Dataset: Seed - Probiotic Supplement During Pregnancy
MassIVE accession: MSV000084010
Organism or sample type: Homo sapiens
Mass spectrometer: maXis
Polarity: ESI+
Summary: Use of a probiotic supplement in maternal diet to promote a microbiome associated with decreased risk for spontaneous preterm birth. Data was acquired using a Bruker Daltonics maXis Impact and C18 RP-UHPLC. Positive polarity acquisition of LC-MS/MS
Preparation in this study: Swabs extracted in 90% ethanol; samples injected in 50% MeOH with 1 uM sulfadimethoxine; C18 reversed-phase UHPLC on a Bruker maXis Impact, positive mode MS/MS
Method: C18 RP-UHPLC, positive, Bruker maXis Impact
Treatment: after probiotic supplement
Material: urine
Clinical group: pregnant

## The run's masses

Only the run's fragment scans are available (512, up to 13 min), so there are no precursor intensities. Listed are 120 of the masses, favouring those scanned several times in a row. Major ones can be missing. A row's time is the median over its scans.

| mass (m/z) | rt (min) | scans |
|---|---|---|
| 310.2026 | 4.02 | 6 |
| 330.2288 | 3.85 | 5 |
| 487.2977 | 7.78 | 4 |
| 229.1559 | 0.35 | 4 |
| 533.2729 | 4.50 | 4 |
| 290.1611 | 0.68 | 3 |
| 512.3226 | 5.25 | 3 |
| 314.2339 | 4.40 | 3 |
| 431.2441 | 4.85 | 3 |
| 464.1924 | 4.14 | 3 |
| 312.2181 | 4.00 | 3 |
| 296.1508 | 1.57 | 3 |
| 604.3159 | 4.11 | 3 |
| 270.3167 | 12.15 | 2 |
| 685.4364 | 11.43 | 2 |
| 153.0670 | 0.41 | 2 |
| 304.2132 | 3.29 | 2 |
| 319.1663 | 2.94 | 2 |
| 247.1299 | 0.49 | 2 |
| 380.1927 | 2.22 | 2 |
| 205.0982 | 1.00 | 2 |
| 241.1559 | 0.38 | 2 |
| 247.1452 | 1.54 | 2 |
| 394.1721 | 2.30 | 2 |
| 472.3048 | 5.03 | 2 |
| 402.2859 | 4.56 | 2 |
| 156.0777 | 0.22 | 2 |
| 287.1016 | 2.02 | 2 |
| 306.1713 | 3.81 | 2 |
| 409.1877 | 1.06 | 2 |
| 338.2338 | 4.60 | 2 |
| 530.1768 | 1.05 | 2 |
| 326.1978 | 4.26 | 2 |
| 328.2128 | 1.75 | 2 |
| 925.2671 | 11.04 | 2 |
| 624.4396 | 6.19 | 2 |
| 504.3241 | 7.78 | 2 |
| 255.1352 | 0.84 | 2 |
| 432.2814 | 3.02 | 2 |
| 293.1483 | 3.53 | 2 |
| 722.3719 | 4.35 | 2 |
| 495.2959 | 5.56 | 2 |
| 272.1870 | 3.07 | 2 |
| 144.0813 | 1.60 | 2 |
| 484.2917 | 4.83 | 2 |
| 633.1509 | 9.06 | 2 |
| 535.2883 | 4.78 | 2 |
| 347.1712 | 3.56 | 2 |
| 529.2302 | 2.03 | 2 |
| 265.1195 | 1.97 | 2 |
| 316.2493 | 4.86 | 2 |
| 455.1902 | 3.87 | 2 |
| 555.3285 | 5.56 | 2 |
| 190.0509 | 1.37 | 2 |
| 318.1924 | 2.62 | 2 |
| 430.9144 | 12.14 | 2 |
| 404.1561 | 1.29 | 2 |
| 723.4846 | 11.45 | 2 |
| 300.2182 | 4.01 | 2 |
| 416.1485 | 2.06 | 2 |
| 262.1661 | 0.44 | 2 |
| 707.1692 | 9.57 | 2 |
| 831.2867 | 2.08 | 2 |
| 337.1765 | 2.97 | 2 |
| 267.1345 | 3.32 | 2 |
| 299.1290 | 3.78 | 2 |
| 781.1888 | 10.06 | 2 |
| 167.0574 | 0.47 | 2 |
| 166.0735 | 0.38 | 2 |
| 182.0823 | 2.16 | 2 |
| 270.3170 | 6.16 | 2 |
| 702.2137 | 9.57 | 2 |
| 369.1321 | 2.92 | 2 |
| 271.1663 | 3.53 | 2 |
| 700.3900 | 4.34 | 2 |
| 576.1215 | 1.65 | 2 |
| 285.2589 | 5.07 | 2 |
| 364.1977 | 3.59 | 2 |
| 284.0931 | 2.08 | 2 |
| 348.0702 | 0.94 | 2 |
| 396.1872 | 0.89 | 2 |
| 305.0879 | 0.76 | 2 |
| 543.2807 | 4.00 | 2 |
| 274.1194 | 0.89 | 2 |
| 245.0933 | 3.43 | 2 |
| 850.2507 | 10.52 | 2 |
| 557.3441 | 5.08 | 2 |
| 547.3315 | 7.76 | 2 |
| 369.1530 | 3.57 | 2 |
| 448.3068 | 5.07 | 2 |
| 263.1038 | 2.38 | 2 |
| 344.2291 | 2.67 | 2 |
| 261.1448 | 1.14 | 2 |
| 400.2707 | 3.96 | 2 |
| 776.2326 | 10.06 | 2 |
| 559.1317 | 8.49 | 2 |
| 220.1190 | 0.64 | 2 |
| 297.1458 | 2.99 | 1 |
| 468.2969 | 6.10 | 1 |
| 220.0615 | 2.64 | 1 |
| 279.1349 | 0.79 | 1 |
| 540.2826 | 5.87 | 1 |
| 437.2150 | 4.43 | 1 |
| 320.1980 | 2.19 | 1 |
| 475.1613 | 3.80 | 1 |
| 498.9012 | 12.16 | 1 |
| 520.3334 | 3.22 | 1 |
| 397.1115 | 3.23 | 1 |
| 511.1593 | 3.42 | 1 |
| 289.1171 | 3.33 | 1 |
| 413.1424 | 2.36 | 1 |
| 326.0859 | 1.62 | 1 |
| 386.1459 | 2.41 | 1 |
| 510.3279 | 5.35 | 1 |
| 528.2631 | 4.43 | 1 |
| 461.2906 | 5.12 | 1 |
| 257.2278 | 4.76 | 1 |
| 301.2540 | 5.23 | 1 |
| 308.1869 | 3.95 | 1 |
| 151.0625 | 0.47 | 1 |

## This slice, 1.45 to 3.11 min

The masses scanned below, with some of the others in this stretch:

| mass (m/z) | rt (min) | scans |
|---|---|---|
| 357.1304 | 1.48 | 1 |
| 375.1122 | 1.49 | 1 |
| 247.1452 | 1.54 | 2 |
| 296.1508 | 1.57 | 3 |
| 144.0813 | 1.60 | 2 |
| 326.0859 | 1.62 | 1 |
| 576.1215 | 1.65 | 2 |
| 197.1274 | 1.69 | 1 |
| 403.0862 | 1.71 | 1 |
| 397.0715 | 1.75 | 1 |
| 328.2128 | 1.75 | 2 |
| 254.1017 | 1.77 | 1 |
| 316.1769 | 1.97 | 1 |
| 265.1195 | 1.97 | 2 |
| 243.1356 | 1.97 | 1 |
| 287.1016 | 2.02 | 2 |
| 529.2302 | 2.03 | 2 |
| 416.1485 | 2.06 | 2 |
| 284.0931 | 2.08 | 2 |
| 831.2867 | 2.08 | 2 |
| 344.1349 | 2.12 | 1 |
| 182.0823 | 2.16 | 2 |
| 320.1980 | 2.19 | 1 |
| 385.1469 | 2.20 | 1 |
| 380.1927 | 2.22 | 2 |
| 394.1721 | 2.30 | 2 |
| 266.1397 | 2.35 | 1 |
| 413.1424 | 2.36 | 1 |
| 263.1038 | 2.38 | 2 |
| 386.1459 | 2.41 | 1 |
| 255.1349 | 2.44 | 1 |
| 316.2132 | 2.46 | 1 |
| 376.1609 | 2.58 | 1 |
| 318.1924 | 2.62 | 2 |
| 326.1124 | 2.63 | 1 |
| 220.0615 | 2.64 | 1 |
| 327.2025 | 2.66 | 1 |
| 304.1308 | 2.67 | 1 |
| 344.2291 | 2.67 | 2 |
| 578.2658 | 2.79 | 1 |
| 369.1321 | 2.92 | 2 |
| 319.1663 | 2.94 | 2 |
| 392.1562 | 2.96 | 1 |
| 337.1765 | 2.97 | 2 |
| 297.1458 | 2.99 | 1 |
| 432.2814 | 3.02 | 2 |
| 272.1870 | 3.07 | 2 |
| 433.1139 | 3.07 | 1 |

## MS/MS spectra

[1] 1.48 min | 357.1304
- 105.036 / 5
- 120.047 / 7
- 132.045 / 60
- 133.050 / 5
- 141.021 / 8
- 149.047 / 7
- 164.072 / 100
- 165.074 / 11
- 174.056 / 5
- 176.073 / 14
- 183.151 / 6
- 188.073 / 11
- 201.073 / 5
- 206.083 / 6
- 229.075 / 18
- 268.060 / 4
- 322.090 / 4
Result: Ion C15H21N2O8+, likely [M+NH4]+ of C15H17NO8; structure open.
Structure candidates for C15H17NO8 [M+NH4]+, most likely first: 6-Hydroxy-5-methoxyindole glucuronide, COc1cc2cc[nH]c2cc1OC1OC(C(=O)O)C(O)C(O)C1O, p=10%; 5-Hydroxy-6-methoxyindole glucuronide, COc1cc2[nH]ccc2cc1OC1OC(C(=O)O)C(O)C(O)C1O, p=4%; something else, p=86%
Peaks: 132.045: C8H6NO+; 141.021: C6H5O4+; 149.047: C5H9O5+; 164.072: C9H10NO2+; 174.056: C10H8NO2+; 176.073: C10H10NO2+; 188.073: C11H10NO2+; 201.073: C4H13N2O7+; 206.083: C11H12NO3+

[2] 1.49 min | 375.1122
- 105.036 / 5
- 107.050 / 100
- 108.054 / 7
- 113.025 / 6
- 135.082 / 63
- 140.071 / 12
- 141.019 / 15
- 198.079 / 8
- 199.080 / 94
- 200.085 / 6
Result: Mass differences fit C6H8O6 to 199.080. Small ions: 113.025 C5H5O3+. No formula scored well. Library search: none.

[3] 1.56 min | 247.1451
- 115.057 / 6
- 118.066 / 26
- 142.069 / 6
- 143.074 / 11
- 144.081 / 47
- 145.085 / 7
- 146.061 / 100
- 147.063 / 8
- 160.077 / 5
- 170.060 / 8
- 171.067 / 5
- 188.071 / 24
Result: Composition C14H19N2O2+; not identified further. Likely class: Carboxylic acids and derivatives.
Peaks: 118.066: C8H8N+; 144.081: C10H10N+; 146.061: C9H8NO+; 160.077: C10H10NO+; 170.060: C11H8NO+; 188.071: C11H10NO2+

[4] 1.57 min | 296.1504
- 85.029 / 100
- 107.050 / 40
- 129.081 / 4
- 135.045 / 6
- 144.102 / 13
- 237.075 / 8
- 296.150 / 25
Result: Composition C15H22NO5+; not identified further. Likely class: Fatty Acyls.
Structure candidates for C15H21NO5 [M+H]+, most likely first: 4-hydroxyphenylacetoylcarnitine, C[N+](C)(C)CC(CC(=O)[O-])OC(=O)Cc1ccc(O)cc1, p=28%; C[N+](C)(C)CC(CC(=O)[O-])OC(=O)Cc1cccc(O)c1 (in silico), p=3%; something else, p=69%
Peaks: 85.029: C4H5O2+; 107.050: C7H7O+; 135.045: C8H7O2+; 144.102: C7H14NO2+; 296.150: C15H22NO5+ precursor

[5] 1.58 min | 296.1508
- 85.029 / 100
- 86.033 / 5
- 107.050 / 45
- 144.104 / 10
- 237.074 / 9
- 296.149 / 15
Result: Composition C15H22NO5+; not identified further.
Structure candidates for C15H21NO5 [M+H]+, most likely first: 4-hydroxyphenylacetoylcarnitine, C[N+](C)(C)CC(CC(=O)[O-])OC(=O)Cc1ccc(O)cc1, p=28%; C[N+](C)(C)CC(CC(=O)[O-])OC(=O)Cc1cccc(O)c1 (in silico), p=3%; something else, p=69%
Peaks: 85.029: C4H5O2+; 107.050: C7H7O+; 144.104: C7H14NO2+; 296.149: C15H22NO5+ precursor

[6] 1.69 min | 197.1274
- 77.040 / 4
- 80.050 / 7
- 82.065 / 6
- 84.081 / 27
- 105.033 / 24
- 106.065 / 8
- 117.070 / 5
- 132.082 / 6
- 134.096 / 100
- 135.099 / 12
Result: Composition C10H17N2O2+; not identified further.

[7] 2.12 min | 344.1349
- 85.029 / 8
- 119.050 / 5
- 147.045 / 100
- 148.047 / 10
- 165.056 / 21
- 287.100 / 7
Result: Composition C15H22NO8+; not identified further. Likely class: Organooxygen compounds.
Peaks: 85.029: C4H5O2+; 119.050: C8H7O+; 147.045: C9H7O2+; 165.056: C9H9O3+

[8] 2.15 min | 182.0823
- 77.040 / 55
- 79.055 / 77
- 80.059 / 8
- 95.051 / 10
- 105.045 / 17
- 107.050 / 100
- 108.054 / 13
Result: Composition C9H12NO3+; not identified further. Possibly formed in the source.
Peaks: 77.040: C6H5+; 79.055: C6H7+; 107.050: C7H7O+

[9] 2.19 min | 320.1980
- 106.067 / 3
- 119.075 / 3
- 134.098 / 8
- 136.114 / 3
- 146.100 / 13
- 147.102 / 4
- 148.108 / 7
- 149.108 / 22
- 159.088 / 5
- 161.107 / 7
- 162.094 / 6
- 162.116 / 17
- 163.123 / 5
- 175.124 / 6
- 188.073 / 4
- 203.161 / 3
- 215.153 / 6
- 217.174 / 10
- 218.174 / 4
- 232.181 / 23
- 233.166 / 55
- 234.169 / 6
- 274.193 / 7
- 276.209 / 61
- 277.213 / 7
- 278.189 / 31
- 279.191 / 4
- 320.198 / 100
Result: Ion C17H26N3O3+, likely [M+H]+ of C17H25N3O3; structure open.
Peaks: 106.067: C7H8N+; 134.098: C9H12N+; 136.114: C9H14N+; 148.108: C5H14N3O2+; 149.108: C9H13N2+; 175.124: C11H15N2+; 188.073: C11H10NO2+; 232.181: C14H22N3+; 233.166: C14H21N2O+; 274.193: C16H24N3O+; 276.209: C16H26N3O+; 278.189: C15H24N3O2+; 320.198: C17H26N3O3+ precursor

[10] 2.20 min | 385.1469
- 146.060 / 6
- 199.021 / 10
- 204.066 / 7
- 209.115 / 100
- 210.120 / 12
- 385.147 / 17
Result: Ion C16H26NaO9+, likely [M+Na]+ of C16H26O9; structure open.
Peaks: 199.021: C6H8NaO6+; 209.115: C10H18NaO3+; 385.147: C16H26NaO9+ precursor

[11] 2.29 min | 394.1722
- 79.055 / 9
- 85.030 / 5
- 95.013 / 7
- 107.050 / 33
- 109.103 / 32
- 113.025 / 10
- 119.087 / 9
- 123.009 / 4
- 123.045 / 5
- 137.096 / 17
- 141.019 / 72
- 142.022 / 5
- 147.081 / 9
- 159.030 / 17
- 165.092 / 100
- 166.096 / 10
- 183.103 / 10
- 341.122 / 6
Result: Ion C16H28NO10+, likely [M+NH4]+ of C16H24O10; structure open.
Peaks: 79.055: C6H7+; 85.030: C4H5O2+; 95.013: C5H3O2+; 107.050: C7H7O+; 109.103: C8H13+; 113.025: C5H5O3+; 119.087: C9H11+; 123.045: C7H7O2+; 137.096: C9H13O+; 141.019: C6H5O4+; 147.081: C10H11O+; 159.030: C6H7O5+; 165.092: C10H13O2+; 183.103: C10H15O3+

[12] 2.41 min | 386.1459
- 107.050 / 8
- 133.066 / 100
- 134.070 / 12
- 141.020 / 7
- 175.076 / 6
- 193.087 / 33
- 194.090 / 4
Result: Ion C17H24NO9+, likely [M+NH4]+ of C17H20O9; structure open.
Peaks: 107.050: C7H7O+; 133.066: C9H9O+; 141.020: C6H5O4+; 175.076: C11H11O2+; 193.087: C11H13O3+

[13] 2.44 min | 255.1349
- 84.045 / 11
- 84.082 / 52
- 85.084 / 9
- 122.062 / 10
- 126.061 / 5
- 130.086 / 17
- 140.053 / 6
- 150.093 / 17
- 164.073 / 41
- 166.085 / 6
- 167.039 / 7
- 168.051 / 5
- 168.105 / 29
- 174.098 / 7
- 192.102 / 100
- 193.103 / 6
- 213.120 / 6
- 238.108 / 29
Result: Ion C12H19N2O4+, likely [M+H]+ of C12H18N2O4; structure open. Likely class: Carboxylic acids and derivatives.
Structure candidates for C12H18N2O4 [M+H]+, most likely first: Pyridosine, Cc1cc(=O)c(O)cn1CCCCC(N)C(=O)O, p=26%; 6-(2-acetyl-3-hydroxypyrrol-1-yl)-2-aminohexanoic acid, CC(=O)c1c(O)ccn1CCCCC(N)C(=O)O, p=3%; something else, p=71%
Peaks: 84.045: C4H6NO+; 84.082: C5H10N+; 122.062: C7H8NO+; 150.093: C9H12NO+; 164.073: C9H10NO2+; 192.102: C11H14NO2+; 238.108: C12H16NO4+

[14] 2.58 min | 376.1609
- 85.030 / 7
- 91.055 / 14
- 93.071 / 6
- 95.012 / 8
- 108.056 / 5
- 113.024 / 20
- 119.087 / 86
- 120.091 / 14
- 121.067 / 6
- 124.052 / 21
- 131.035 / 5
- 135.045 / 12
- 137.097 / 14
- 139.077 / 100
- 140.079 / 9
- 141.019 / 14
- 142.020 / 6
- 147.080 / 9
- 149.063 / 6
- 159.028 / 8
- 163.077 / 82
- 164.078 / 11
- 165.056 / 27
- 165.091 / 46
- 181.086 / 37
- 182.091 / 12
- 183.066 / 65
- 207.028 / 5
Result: Ion C16H26NO9+, likely [M+NH4]+ of C16H22O9; structure open.
Peaks: 85.030: C4H5O2+; 91.055: C7H7+; 93.071: C7H9+; 113.024: C5H5O3+; 119.087: C9H11+; 121.067: C8H9O+; 131.035: C5H7O4+; 135.045: C8H7O2+; 137.097: C9H13O+; 139.077: C8H11O2+; 141.019: C6H5O4+; 163.077: C10H11O2+; 165.056: C9H9O3+; 165.091: C10H13O2+; 181.086: C10H13O3+; 183.066: C9H11O4+

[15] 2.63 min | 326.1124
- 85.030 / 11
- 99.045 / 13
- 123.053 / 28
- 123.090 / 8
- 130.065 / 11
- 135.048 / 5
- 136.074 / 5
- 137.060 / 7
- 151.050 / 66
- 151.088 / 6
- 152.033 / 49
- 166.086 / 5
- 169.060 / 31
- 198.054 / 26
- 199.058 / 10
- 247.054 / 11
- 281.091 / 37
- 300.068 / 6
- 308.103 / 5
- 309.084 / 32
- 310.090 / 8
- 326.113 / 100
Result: Likely indol-3-ylacetylglutamine, NC(=O)CCC(NC(=O)Cc1c[nH]c2ccccc12)C(=O)O (C15H17N3O4, [M+Na]+). Likely class: Carboxylic acids and derivatives.
Structure candidates for C15H17N3O4 [M+Na]+, most likely first: indol-3-ylacetylglutamine, NC(=O)CCC(NC(=O)Cc1c[nH]c2ccccc12)C(=O)O, p=73%; NC(=O)CCC(NC(=O)Cc1cc2ccccc2[nH]1)C(=O)O, p=4%; something else, p=23%
Peaks: 85.030: C4H5O2+; 99.045: C5H7O2+; 123.053: C4H8N2NaO+; 123.090: C5H12N2Na+; 130.065: C7H9NNa+; 136.074: C6H11NNaO+; 137.060: C8H9O2+; 151.050: C5H8N2NaO2+; 151.088: C8H11N2O+; 152.033: C5H7NNaO3+; 166.086: C7H13NNaO2+; 169.060: C5H10N2NaO3+; 281.091: C14H14N2NaO3+; 308.103: C15H15N3NaO3+; 326.113: C15H17N3NaO4+ precursor

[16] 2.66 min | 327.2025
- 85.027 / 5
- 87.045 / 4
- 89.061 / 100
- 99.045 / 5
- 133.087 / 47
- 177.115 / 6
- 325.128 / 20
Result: heptaethylene glycol, OCCOCCOCCOCCOCCOCCOCCO; C14H30O8, [M+H]+. No standard was run. Likely class: Organooxygen compounds.
Structure candidates for C14H30O8 [M+H]+, most likely first: heptaethylene glycol, OCCOCCOCCOCCOCCOCCOCCO, p=97%; something else, p=3%
Peaks: 87.045: C4H7O2+; 89.061: C4H9O2+ (piece *CCOCCO); 99.045: C5H7O2+; 133.087: C6H13O3+ (piece *CCOCCOCCO)

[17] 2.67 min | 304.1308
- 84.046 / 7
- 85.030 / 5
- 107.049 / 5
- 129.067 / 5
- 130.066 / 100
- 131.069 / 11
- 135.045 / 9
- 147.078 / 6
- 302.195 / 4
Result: Elutes with scan 15, and the two masses fit one molecule, C15H17N3O4, as [M+Na]+ there and [M+H]+ here. So this ion is probably C15H18N3O4+.
Structure candidates for C15H17N3O4 [M+H]+, most likely first: indol-3-ylacetylglutamine, NC(=O)CCC(NC(=O)Cc1c[nH]c2ccccc12)C(=O)O, p=20%; NC(=O)C(CCC(=O)O)NC(=O)Cc1c[nH]c2ccccc12 (in silico), p=3%; something else, p=77%
Peaks: 84.046: C4H6NO+; 85.030: C4H5O2+; 107.049: C7H7O+; 129.067: C5H9N2O2+; 130.066: C9H8N+; 135.045: C8H7O2+; 147.078: C5H11N2O3+

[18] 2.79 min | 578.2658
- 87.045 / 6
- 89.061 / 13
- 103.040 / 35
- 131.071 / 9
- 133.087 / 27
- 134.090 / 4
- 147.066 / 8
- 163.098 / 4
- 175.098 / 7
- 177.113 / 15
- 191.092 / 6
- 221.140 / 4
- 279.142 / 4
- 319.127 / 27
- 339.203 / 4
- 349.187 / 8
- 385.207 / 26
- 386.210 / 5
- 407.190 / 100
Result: Ion C22H44NO16+, likely [M+NH4]+ of C22H40O16; structure open.
Peaks: 87.045: C4H7O2+; 89.061: C4H9O2+; 103.040: C4H7O3+; 131.071: C6H11O3+; 133.087: C6H13O3+; 147.066: C6H11O4+; 163.098: C7H15O4+; 175.098: C8H15O4+; 177.113: C8H17O4+; 191.092: C8H15O5+; 221.140: C10H21O5+; 279.142: C19H19O2+; 319.127: C10H23O11+; 339.203: C15H31O8+; 349.187: C16H29O8+; 385.207: C16H33O10+

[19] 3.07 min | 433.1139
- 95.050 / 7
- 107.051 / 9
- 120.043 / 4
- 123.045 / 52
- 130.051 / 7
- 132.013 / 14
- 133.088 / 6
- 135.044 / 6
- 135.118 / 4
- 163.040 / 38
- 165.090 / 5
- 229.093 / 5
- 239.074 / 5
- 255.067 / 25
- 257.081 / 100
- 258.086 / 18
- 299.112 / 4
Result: Composition C21H21O10+; not identified further. Likely class: Isoflavonoids.
Peaks: 95.050: C6H7O+; 107.051: C7H7O+; 123.045: C7H7O2+; 133.088: C6H13O3+; 135.044: C8H7O2+; 135.118: C10H15+; 163.040: C9H7O3+; 239.074: C15H11O3+; 255.067: C15H11O4+; 257.081: C15H13O4+

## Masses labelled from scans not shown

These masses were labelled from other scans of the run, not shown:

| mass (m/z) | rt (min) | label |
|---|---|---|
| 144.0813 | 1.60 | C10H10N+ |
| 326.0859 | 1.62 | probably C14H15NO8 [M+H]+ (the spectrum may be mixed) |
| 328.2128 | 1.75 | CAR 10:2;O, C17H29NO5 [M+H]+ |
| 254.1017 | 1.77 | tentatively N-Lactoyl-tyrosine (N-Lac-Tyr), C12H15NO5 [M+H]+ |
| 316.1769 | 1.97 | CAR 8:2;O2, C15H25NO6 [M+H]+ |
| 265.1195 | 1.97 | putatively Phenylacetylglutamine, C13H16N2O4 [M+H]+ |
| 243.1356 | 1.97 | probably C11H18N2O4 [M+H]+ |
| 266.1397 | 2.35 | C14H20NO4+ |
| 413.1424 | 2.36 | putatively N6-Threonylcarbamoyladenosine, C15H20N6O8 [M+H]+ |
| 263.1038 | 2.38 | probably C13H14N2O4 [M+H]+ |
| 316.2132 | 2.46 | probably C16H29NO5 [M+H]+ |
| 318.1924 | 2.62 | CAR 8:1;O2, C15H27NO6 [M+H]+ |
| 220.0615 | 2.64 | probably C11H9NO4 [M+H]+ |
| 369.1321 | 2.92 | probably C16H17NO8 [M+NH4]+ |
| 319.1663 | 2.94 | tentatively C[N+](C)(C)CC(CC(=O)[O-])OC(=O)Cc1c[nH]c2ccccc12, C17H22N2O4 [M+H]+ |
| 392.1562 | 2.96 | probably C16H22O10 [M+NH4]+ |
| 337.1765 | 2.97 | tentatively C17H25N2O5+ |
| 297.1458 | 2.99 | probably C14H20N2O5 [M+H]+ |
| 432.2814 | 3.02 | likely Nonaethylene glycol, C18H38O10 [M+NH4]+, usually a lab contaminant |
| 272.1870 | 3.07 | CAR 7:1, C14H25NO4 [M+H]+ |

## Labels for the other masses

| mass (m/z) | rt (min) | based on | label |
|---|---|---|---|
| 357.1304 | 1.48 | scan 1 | probably C15H17NO8 [M+NH4]+ |
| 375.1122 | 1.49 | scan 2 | unassigned |
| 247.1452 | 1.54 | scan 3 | C14H19N2O2+ |
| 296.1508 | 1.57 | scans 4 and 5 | C15H22NO5+ |
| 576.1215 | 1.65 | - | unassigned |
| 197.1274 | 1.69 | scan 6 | probably C10H17N2O2+ |
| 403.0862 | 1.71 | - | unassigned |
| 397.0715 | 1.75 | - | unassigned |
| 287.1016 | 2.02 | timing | probably [M+Na]+ of the molecule that gives 265.1195 (putatively Phenylacetylglutamine) |
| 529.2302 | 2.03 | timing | probably [2M+H]+ of the molecule that gives 265.1195 (putatively Phenylacetylglutamine) |
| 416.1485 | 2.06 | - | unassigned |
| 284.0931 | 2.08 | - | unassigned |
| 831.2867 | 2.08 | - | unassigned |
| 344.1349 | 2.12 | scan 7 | C15H22NO8+ |
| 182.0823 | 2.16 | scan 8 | C9H12NO3+ |
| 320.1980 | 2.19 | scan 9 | probably C17H25N3O3 [M+H]+ |
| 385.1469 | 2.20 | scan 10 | probably C16H26O9 [M+Na]+ |
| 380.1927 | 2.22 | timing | probably [M+NH4]+ of the molecule that gives 385.1469 (C16H26O9) |
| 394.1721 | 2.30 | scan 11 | probably C16H24O10 [M+NH4]+ |
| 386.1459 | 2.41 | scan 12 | probably C17H20O9 [M+NH4]+ |
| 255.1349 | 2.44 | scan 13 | probably C12H18N2O4 [M+H]+ |
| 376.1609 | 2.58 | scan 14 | probably C16H22O9 [M+NH4]+ |
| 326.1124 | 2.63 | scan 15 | likely indol-3-ylacetylglutamine, C15H17N3O4 [M+Na]+ |
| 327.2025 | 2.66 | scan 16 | heptaethylene glycol, C14H30O8 [M+H]+, usually a lab contaminant |
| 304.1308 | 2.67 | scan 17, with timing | probably [M+H]+ of the molecule that gives 326.1124 (likely indol-3-ylacetylglutamine) |
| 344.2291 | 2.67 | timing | probably [M+NH4]+ of the molecule that gives 327.2025 (heptaethylene glycol), usually a lab contaminant |
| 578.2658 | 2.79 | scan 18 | probably C22H40O16 [M+NH4]+ |
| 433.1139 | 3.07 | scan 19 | C21H21O10+ |

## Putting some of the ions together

- At 1.97 min, 3 masses probably come from one molecule, putatively Phenylacetylglutamine (C13H16N2O4): 265.1195 [M+H]+, 287.1016 [M+Na]+ and 529.2302 [2M+H]+.
- At 2.20 min, 2 masses probably come from one molecule, C16H26O9: 385.1469 [M+Na]+ and 380.1927 [M+NH4]+.
- At 2.63 min, 2 masses probably come from one molecule, likely indol-3-ylacetylglutamine (C15H17N3O4): 326.1124 [M+Na]+ and 304.1308 [M+H]+.
- At 2.66 min, 2 masses probably come from one molecule, heptaethylene glycol (C14H30O8), usually a lab contaminant: 327.2025 [M+H]+ and 344.2291 [M+NH4]+.